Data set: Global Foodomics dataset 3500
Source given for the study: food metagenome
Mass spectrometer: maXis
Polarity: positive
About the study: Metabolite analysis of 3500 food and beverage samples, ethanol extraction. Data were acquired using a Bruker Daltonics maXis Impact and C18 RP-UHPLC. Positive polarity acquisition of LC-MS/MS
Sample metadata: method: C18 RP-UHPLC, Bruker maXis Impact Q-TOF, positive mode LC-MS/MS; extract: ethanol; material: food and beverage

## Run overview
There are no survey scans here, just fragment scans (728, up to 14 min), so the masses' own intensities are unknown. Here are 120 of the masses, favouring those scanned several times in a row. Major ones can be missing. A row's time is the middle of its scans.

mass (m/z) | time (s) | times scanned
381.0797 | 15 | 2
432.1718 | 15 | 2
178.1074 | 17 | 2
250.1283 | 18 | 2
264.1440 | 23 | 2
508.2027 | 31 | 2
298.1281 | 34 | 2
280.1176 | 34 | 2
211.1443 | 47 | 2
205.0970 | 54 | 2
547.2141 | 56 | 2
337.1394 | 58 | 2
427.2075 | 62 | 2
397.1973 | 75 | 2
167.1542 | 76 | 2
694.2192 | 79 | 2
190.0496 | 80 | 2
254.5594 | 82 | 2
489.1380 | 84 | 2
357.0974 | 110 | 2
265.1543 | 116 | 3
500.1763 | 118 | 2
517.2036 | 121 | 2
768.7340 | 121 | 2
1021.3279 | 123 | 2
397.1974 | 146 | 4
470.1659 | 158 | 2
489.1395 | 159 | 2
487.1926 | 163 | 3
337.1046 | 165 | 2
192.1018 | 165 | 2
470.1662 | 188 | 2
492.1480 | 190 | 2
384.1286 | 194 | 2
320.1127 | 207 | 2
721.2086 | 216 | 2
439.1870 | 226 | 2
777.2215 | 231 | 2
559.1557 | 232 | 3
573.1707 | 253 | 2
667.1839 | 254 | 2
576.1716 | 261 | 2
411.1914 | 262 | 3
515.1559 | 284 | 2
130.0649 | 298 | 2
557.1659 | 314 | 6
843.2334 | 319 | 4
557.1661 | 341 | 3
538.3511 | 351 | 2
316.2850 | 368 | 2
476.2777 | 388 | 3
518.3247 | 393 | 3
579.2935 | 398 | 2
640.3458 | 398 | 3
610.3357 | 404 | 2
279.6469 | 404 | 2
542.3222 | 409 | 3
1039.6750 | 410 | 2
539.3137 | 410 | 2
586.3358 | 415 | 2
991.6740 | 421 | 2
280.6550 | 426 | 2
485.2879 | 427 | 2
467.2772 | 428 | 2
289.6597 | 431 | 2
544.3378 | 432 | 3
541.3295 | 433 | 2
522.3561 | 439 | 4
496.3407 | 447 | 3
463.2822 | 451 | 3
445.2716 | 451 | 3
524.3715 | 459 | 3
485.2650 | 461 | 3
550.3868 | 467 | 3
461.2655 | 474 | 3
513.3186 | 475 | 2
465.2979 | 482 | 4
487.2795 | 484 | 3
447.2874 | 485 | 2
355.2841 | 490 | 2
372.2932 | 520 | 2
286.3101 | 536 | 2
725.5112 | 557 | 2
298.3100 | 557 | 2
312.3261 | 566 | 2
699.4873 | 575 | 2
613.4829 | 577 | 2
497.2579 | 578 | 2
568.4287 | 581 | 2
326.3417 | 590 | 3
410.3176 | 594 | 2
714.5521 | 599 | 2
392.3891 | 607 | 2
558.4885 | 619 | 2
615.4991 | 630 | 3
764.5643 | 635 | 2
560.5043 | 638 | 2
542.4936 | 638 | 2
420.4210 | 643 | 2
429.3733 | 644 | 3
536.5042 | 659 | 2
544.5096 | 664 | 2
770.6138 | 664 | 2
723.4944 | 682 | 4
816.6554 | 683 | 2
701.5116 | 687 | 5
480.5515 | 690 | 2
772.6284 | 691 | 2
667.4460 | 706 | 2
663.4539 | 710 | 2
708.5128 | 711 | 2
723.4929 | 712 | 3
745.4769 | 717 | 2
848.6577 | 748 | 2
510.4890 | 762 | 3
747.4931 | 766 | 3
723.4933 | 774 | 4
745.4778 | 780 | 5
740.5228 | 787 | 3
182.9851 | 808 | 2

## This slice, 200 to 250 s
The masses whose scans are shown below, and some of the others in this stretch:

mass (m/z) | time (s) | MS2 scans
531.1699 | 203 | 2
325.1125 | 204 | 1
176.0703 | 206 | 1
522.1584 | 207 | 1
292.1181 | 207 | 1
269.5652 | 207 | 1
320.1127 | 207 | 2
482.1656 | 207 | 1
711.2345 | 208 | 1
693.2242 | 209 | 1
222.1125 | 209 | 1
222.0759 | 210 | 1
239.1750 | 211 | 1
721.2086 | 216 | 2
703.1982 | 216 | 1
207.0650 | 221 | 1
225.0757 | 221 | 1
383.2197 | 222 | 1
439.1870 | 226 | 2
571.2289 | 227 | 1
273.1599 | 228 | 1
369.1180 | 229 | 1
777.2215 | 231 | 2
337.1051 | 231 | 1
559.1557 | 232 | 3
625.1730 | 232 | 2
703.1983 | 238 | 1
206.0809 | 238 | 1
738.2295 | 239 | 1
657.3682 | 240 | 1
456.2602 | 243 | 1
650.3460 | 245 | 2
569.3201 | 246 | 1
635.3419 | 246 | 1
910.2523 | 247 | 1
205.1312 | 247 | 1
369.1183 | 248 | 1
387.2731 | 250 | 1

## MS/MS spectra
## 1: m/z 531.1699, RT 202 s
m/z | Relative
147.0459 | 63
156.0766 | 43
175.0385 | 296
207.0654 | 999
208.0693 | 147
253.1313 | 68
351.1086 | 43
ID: Precursor loses C12H20O10 to 207.0654.

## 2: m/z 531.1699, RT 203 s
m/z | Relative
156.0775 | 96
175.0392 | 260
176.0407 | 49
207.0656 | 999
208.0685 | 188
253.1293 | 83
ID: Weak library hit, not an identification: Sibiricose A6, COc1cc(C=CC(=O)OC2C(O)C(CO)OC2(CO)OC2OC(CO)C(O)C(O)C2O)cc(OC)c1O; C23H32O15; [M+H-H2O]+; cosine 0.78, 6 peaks. Precursor loses C12H20O10 to 207.0656.

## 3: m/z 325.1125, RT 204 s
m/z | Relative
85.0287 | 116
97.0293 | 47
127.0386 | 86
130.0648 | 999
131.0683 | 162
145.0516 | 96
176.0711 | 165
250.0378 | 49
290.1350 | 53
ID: Tentative composition C12H21O10+. This ion alone may not settle the call. Much of the strong signal is not assigned to this ion.

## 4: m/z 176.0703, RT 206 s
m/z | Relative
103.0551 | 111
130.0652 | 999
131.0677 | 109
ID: [M+H]+ of C10H9NO2, probably Indole-3-acetic acid, O=C(O)Cc1c[nH]c2ccccc12.
Ranked candidates for C10H9NO2 [M+H]+:
- 0.71 Indole-3-acetic acid, O=C(O)Cc1c[nH]c2ccccc12
- 0.29 not listed
Peaks:
- 103.0551: C8H7+ (C2H3NO2 lost)
- 130.0652: C9H8N+ indolylmethyl (quinolinium)

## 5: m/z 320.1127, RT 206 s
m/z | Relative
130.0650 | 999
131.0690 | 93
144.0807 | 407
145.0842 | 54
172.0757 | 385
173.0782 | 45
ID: Ion formula C16H18NO6+; adduct and structure open.
Peaks:
- 130.0650: C9H8N+
- 144.0807: C10H10N+
- 172.0757: C11H10NO+

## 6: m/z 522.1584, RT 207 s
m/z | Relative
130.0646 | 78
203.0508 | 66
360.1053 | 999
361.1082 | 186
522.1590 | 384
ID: Ion C22H29NNaO12+, likely [M+Na]+ of C22H29NO12; structure open.
Ranked candidates for C22H29NO12 [M+Na]+:
- 0.08 O=C(Cc1c[nH]c2ccccc12)OC1C(O)C(O)C(O)C(OC2OC(CO)C(O)C(O)C2O)C1O
- 0.05 O=C(Cc1c[nH]c2ccccc12)OC1C(OC2(CO)OC(CO)C(O)C2O)OC(CO)C(O)C1O (in silico)
- 0.05 O=C(Cc1c[nH]c2ccccc12)OCC1OC(OC2(CO)OC(CO)C(O)C2O)C(O)C(O)C1O
- 0.82 not listed
Peaks:
- 130.0646: C9H8N+
- 360.1053: C16H19NNaO7+
- 522.1590: C22H29NNaO12+ precursor

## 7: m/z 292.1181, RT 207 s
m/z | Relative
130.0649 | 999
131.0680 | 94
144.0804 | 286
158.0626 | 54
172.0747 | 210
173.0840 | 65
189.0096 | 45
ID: Ion formula C15H18NO5+; adduct and structure open.
Peaks:
- 130.0649: C9H8N+
- 144.0804: C10H10N+
- 172.0747: C11H10NO+

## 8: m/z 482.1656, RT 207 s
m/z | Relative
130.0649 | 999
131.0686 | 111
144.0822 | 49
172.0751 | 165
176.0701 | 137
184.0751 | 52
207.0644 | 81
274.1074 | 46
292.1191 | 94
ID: Ion formula C22H28NO11+; adduct and structure open.
Peaks:
- 130.0649: C9H8N+
- 172.0751: C11H10NO+
- 176.0701: C10H10NO2+
- 184.0751: C12H10NO+
- 207.0644: C11H11O4+
- 274.1074: C15H16NO4+
- 292.1191: C15H18NO5+

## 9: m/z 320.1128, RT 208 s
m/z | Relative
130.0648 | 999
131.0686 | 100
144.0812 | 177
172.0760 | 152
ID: Ion formula C16H18NO6+; adduct and structure open.
Peaks:
- 130.0648: C9H8N+
- 144.0812: C10H10N+
- 172.0760: C11H10NO+

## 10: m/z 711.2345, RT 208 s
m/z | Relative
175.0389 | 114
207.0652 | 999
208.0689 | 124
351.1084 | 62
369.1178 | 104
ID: Ion C29H43O20+, likely [M+H]+ of C29H42O20; structure open.
Ranked candidates for C29H42O20 [M+H]+:
- 0.16 COc1cc(C=CC(=O)OCC2OC(OC3(CO)OC(CO)C(O)C3O)C(O)C(O)C2OC2OC(CO)C(O)C(O)C2O)cc(OC)c1O
- 0.09 COc1cc(C=CC(=O)OCC2OC(OC3(CO)OC(CO)C(O)C3O)C(O)C(OC3OC(CO)C(O)C(O)C3O)C2O)cc(OC)c1O
- 0.05 COc1cc(C=CC(=O)OC2C(O)C(CO)OC2(CO)OC2OC(CO)C(OC3OC(CO)C(O)C(O)C3O)C(O)C2O)cc(OC)c1O
- 0.03 COc1cc(C=CC(=O)OC2C(O)C(CO)OC2(CO)OC2OC(CO)C(O)C(OC3OC(CO)C(O)C(O)C3O)C2O)cc(OC)c1O
- 0.67 not listed
Peaks:
- 175.0389: C10H7O3+
- 207.0652: C11H11O4+
- 351.1084: C17H19O8+
- 369.1178: C17H21O9+

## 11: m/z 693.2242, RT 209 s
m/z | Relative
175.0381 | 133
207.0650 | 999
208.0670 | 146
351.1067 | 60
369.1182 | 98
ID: Ion formula C29H41O19+; adduct and structure open.
Peaks:
- 175.0381: C10H7O3+
- 207.0650: C11H11O4+
- 351.1067: C17H19O8+
- 369.1182: C17H21O9+

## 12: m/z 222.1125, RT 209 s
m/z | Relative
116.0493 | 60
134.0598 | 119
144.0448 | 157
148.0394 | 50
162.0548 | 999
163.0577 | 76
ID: Ion formula C12H16NO3+; adduct and structure open.
Peaks:
- 116.0493: C8H6N+
- 134.0598: C8H8NO+ (C4H8O2 lost)
- 144.0448: C9H6NO+
- 148.0394: C8H6NO2+ (C4H10O lost)
- 162.0548: C9H8NO2+ (C3H8O lost)

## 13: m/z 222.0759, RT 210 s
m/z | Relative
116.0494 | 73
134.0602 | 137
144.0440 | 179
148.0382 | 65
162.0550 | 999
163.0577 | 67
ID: Ion C11H12NO4+, likely [M+H]+ of C11H11NO4; structure open. Likely class: Indoles and derivatives.
Ranked candidates for C11H11NO4 [M+H]+:
- 0.11 Methyl 5-hydroxyoxindole-3-acetate, COC(=O)CC1C(=O)Nc2ccc(O)cc21
- 0.05 3,5-dihydroxy-3-(2-oxopropyl)-1H-indol-2-one, CC(=O)CC1(O)C(=O)Nc2ccc(O)cc21
- 0.84 not listed
Peaks:
- 116.0494: C8H6N+
- 134.0602: C8H8NO+ (C3H4O3 lost)
- 144.0440: C9H6NO+ (C2H6O3 lost)
- 162.0550: C9H8NO2+ (C2H4O2 lost)

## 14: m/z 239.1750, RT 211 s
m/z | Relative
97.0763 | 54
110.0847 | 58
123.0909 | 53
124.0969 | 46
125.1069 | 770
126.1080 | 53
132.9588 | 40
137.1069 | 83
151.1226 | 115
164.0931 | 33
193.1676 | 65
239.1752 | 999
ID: Ion C13H23N2O2+, likely [M+H]+ of C13H22N2O2; structure open.
Peaks:
- 97.0763: C5H9N2+
- 123.0909: C7H11N2+
- 125.1069: C7H13N2+
- 137.1069: C8H13N2+
- 151.1226: C9H15N2+ (C4H8O2 lost)
- 239.1752: C13H23N2O2+ precursor

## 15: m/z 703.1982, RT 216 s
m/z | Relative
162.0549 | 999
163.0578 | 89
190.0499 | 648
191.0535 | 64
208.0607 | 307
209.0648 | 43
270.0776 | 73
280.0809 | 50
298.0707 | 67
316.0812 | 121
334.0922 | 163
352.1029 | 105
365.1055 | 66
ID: Candidate ion formulas, none certain: C32H35N2O16+, score 0.20; C29H39N2O16S+, score 0.08.

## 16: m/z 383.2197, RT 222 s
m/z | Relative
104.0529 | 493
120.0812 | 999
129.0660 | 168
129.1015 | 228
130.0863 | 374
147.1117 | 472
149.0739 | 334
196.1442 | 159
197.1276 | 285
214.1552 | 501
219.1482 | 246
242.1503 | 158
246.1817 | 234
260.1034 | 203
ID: Low-mass fragments fit 129.0660 C5H9N2O2+, 120.0812 C8H10N+. Possible markers: 120.0812 (phenylalanine immonium).

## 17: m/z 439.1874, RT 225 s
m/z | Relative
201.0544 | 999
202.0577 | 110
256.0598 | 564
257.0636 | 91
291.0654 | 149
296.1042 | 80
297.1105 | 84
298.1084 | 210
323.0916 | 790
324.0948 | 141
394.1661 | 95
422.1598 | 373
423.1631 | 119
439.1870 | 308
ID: Ion C24H27N2O6+, likely [M+H]+ of C24H26N2O6; structure open.
Peaks:
- 201.0544: C12H9O3+
- 256.0598: C14H10NO4+
- 291.0654: C18H11O4+
- 297.1105: C18H17O4+
- 298.1084: C17H16NO4+
- 323.0916: C19H15O5+
- 394.1661: C23H24NO5+ (CH3NO lost)
- 422.1598: C24H24NO6+ (NH3 lost)
- 439.1870: C24H27N2O6+ precursor

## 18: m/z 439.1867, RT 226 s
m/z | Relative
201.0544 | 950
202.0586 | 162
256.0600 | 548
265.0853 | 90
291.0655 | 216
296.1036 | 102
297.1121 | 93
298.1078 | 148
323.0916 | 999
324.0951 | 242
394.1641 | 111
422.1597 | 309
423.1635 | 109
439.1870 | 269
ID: Ion C24H27N2O6+, likely [M+H]+ of C24H26N2O6; structure open.
Peaks:
- 201.0544: C12H9O3+
- 256.0600: C14H10NO4+
- 265.0853: C17H13O3+
- 291.0655: C18H11O4+
- 296.1036: C18H16O4+•
- 297.1121: C18H17O4+
- 298.1078: C17H16NO4+
- 323.0916: C19H15O5+
- 394.1641: C23H24NO5+ (CH3NO lost)
- 422.1597: C24H24NO6+ (NH3 lost)
- 439.1870: C24H27N2O6+ precursor

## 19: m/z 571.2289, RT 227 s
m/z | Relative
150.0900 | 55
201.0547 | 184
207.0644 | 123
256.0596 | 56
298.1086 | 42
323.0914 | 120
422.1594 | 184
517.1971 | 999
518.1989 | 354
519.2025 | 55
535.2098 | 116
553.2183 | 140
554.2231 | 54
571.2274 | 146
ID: Tentative composition C28H32N6NaO6+. This ion alone may not settle the call.
Peaks:
- 201.0547: C12H9O3+
- 553.2183: C28H30N6NaO5+ (H2O lost)
- 571.2274: C28H32N6NaO6+ precursor

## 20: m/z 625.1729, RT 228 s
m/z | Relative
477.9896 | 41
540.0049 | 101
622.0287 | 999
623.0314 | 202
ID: Ion formula C28H33O16+; adduct and structure open. Much of the strong signal is not assigned to this ion.

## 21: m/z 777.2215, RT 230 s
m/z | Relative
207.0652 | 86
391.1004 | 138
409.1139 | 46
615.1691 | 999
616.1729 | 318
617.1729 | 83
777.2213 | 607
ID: Ion C34H42NaO19+, likely [M+Na]+ of C34H42O19; structure open.
Ranked candidates for C34H42O19 [M+Na]+:
- 0.06 3',6-Disinapoylsucrose, COc1cc(C=CC(=O)OCC2OC(OC3(CO)OC(CO)C(O)C3OC(=O)C=Cc3cc(OC)c(O)c(OC)c3)C(O)C(O)C2O)cc(OC)c1O
- 0.04 COc1cc(C=CC(=O)OCC2OC(OC3(CO)OC(COC(=O)C=Cc4cc(OC)c(O)c(OC)c4)C(O)C3O)C(O)C(O)C2O)cc(OC)c1O
- 0.03 COc1cc(C=CC(=O)OCC2OC(OC3(CO)OC(CO)C(O)C3OC(=O)C=Cc3ccc(OC)c(O)c3OC)C(O)C(O)C2O)cc(OC)c1O
- 0.87 not listed
Peaks:
- 207.0652: C11H11O4+
- 409.1139: C19H21O10+
- 615.1691: C28H32NaO14+
- 777.2213: C34H42NaO19+ precursor

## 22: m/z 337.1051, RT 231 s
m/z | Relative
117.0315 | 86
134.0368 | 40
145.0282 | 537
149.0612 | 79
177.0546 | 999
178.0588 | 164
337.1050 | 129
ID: Likely p-Hydroxyphenethyl trans-ferulate, COc1cc(C=CC(=O)OCCc2ccc(O)cc2)ccc1O or a close isomer (C18H18O5, [M+Na]+).
Ranked candidates for C18H18O5 [M+Na]+:
- 0.16 p-Hydroxyphenethyl trans-ferulate, COc1cc(C=CC(=O)OCCc2ccc(O)cc2)ccc1O
- 0.84 not listed
Peaks:
- 117.0315: C6H6NaO+
- 145.0282: C9H5O2+
- 177.0546: C10H9O3+
- 337.1050: C18H18NaO5+ precursor

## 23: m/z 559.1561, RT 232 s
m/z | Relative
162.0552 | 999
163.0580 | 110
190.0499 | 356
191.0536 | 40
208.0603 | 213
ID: Candidate ion formulas, none certain: C18H33N4O12P2+, score 0.15.

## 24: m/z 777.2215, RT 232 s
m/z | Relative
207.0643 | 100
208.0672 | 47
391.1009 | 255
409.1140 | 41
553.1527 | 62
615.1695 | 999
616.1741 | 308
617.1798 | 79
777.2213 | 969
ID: Ion C34H42NaO19+, likely [M+Na]+ of C34H42O19; structure open.
Ranked candidates for C34H42O19 [M+Na]+:
- 0.06 3',6-Disinapoylsucrose, COc1cc(C=CC(=O)OCC2OC(OC3(CO)OC(CO)C(O)C3OC(=O)C=Cc3cc(OC)c(O)c(OC)c3)C(O)C(O)C2O)cc(OC)c1O
- 0.04 COc1cc(C=CC(=O)OCC2OC(OC3(CO)OC(COC(=O)C=Cc4cc(OC)c(O)c(OC)c4)C(O)C3O)C(O)C(O)C2O)cc(OC)c1O
- 0.03 COc1cc(C=CC(=O)OCC2OC(OC3(CO)OC(CO)C(O)C3OC(=O)C=Cc3ccc(OC)c(O)c3OC)C(O)C(O)C2O)cc(OC)c1O
- 0.87 not listed
Peaks:
- 207.0643: C11H11O4+
- 409.1140: C19H21O10+
- 615.1695: C28H32NaO14+
- 777.2213: C34H42NaO19+ precursor

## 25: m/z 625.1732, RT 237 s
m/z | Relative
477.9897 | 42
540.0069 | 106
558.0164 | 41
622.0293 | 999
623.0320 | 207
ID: Ion formula C28H33O16+; adduct and structure open. Much of the strong signal is not assigned to this ion.

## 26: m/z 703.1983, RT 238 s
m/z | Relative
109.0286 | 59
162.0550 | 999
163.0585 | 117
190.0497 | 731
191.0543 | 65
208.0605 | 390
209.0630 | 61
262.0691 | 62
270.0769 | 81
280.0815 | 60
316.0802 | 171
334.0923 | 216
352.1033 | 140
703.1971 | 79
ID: Candidate ion formulas, none certain: C24H39N4O18S+, score 0.76; C32H35N2O16+, score 0.15. Top candidate: [M+H]+ of C24H38N4O18S. Assuming C24H39N4O18S+: fragment formulas: 280.0815 C13H14NO6+, 208.0605 C10H10NO4+, 190.0497 C10H8NO3+, 162.0550 C9H8NO2+, 109.0286 C6H5O2+.

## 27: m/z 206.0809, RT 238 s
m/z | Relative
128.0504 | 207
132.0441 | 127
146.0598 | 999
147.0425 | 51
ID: Tentatively Methyl oxindole-3-acetate, COC(=O)CC1C(=O)Nc2ccccc21 (C11H11NO3, [M+H]+).
Ranked candidates for C11H11NO3 [M+H]+:
- 0.69 Methyl oxindole-3-acetate, COC(=O)CC1C(=O)Nc2ccccc21
- 0.04 2-(4-oxo-2,3-dihydro-1H-quinolin-2-yl)acetic acid, O=C(O)CC1CC(=O)c2ccccc2N1
- 0.27 not listed
Peaks:
- 128.0504: C9H6N+ (C2H6O3 lost)
- 132.0441: C8H6NO+ (C3H6O2 lost)
- 146.0598: C9H8NO+ (C2H4O2 lost)

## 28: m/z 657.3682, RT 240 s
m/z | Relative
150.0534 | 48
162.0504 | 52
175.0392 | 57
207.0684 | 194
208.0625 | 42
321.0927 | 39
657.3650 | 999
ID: Tentative composition C28H58NaO15+. This ion alone may not settle the call.

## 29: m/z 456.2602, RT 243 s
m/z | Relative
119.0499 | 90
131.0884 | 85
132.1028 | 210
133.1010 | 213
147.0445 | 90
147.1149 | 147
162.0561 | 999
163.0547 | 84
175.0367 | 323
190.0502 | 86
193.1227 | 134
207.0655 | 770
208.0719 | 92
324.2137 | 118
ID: Low-mass fragments fit 133.1010 C10H13+, 132.1028 C6H14NO2+.

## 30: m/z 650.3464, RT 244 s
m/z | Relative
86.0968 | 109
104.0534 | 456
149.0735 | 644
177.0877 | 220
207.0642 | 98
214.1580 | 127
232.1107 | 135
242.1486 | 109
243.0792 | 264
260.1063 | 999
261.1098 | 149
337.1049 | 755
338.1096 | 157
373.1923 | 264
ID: Low-mass fragments fit 86.0968 C5H12N+.

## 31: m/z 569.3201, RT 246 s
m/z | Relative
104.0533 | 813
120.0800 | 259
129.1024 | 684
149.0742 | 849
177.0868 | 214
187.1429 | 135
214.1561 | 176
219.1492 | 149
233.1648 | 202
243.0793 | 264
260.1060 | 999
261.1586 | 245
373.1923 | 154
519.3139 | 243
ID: Low-mass fragments fit 129.1024 C6H13N2O+, 120.0800 C8H10N+. Possible markers: 120.0800 (phenylalanine immonium).

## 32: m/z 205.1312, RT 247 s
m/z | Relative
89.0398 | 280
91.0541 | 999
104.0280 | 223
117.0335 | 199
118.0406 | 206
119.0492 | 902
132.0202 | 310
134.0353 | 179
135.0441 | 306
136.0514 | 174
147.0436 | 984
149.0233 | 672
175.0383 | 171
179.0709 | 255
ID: No annotation.

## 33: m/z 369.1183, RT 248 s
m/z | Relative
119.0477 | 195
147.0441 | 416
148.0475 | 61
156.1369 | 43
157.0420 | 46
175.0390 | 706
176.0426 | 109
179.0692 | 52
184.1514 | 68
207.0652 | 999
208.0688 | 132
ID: Ion formula C17H21O9+; adduct and structure open. A better scan would help confirm this.
Ranked candidates for C17H22O10 [M+H-H2O]+:
- 0.06 Sinapoylhexoside, COc1cc(C=CC(=O)OC2OC(CO)C(O)C(O)C2O)cc(OC)c1O
- 0.06 sinapoyl glucose, COc1cc(C=CC(=O)C(=O)C(O)C(O)C(O)C(O)CO)cc(OC)c1O
- 0.04 COc1cc(C=CC(=O)OCC(O)C(O)C(O)C(O)C=O)cc(OC)c1O
- 0.84 not listed
Peaks:
- 147.0441: C9H7O2+
- 175.0390: C10H7O3+
- 207.0652: C11H11O4+

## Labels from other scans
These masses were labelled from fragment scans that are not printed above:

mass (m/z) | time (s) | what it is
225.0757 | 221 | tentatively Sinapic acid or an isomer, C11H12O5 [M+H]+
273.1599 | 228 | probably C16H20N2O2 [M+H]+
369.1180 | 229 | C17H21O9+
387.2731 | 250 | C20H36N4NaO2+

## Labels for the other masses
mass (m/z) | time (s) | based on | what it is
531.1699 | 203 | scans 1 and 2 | unknown
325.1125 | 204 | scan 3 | tentatively C12H21O10+ (the spectrum may be mixed)
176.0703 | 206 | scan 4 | likely Indole-3-acetic acid, C10H9NO2 [M+H]+
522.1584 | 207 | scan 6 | probably C22H29NO12 [M+Na]+
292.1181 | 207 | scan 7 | C15H18NO5+
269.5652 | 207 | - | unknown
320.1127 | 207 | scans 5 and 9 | C16H18NO6+
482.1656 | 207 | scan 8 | C22H28NO11+
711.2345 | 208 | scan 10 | probably C29H42O20 [M+H]+
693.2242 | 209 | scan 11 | C29H41O19+
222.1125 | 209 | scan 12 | C12H16NO3+
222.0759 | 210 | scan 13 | probably C11H11NO4 [M+H]+
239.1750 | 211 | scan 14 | probably C13H22N2O2 [M+H]+
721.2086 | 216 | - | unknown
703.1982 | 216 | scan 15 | unknown
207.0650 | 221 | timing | probably [M+H-H2O]+ of the molecule that gives 225.0757 (tentatively Sinapic acid or an isomer)
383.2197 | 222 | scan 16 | unknown
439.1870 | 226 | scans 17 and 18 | probably C24H26N2O6 [M+H]+
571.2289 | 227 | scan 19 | tentatively C28H32N6NaO6+
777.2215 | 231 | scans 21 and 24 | probably C34H42O19 [M+Na]+
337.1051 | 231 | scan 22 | likely p-Hydroxyphenethyl trans-ferulate or an isomer, C18H18O5 [M+Na]+
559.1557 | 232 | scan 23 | unknown
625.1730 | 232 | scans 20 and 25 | probably C28H33O16+ (the spectrum may be mixed)
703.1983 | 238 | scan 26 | unknown
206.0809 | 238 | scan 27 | tentatively Methyl oxindole-3-acetate, C11H11NO3 [M+H]+
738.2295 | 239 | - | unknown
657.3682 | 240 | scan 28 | tentatively C28H58NaO15+
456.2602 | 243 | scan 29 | unknown
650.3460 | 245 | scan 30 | unknown
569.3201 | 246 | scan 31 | unknown
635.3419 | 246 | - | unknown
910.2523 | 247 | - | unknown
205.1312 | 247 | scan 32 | unknown
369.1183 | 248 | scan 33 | probably C17H21O9+

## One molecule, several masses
- At 221 s, 2 masses probably come from one molecule, tentatively Sinapic acid or an isomer (C11H12O5): 225.0757 [M+H]+ and 207.0650 [M+H-H2O]+.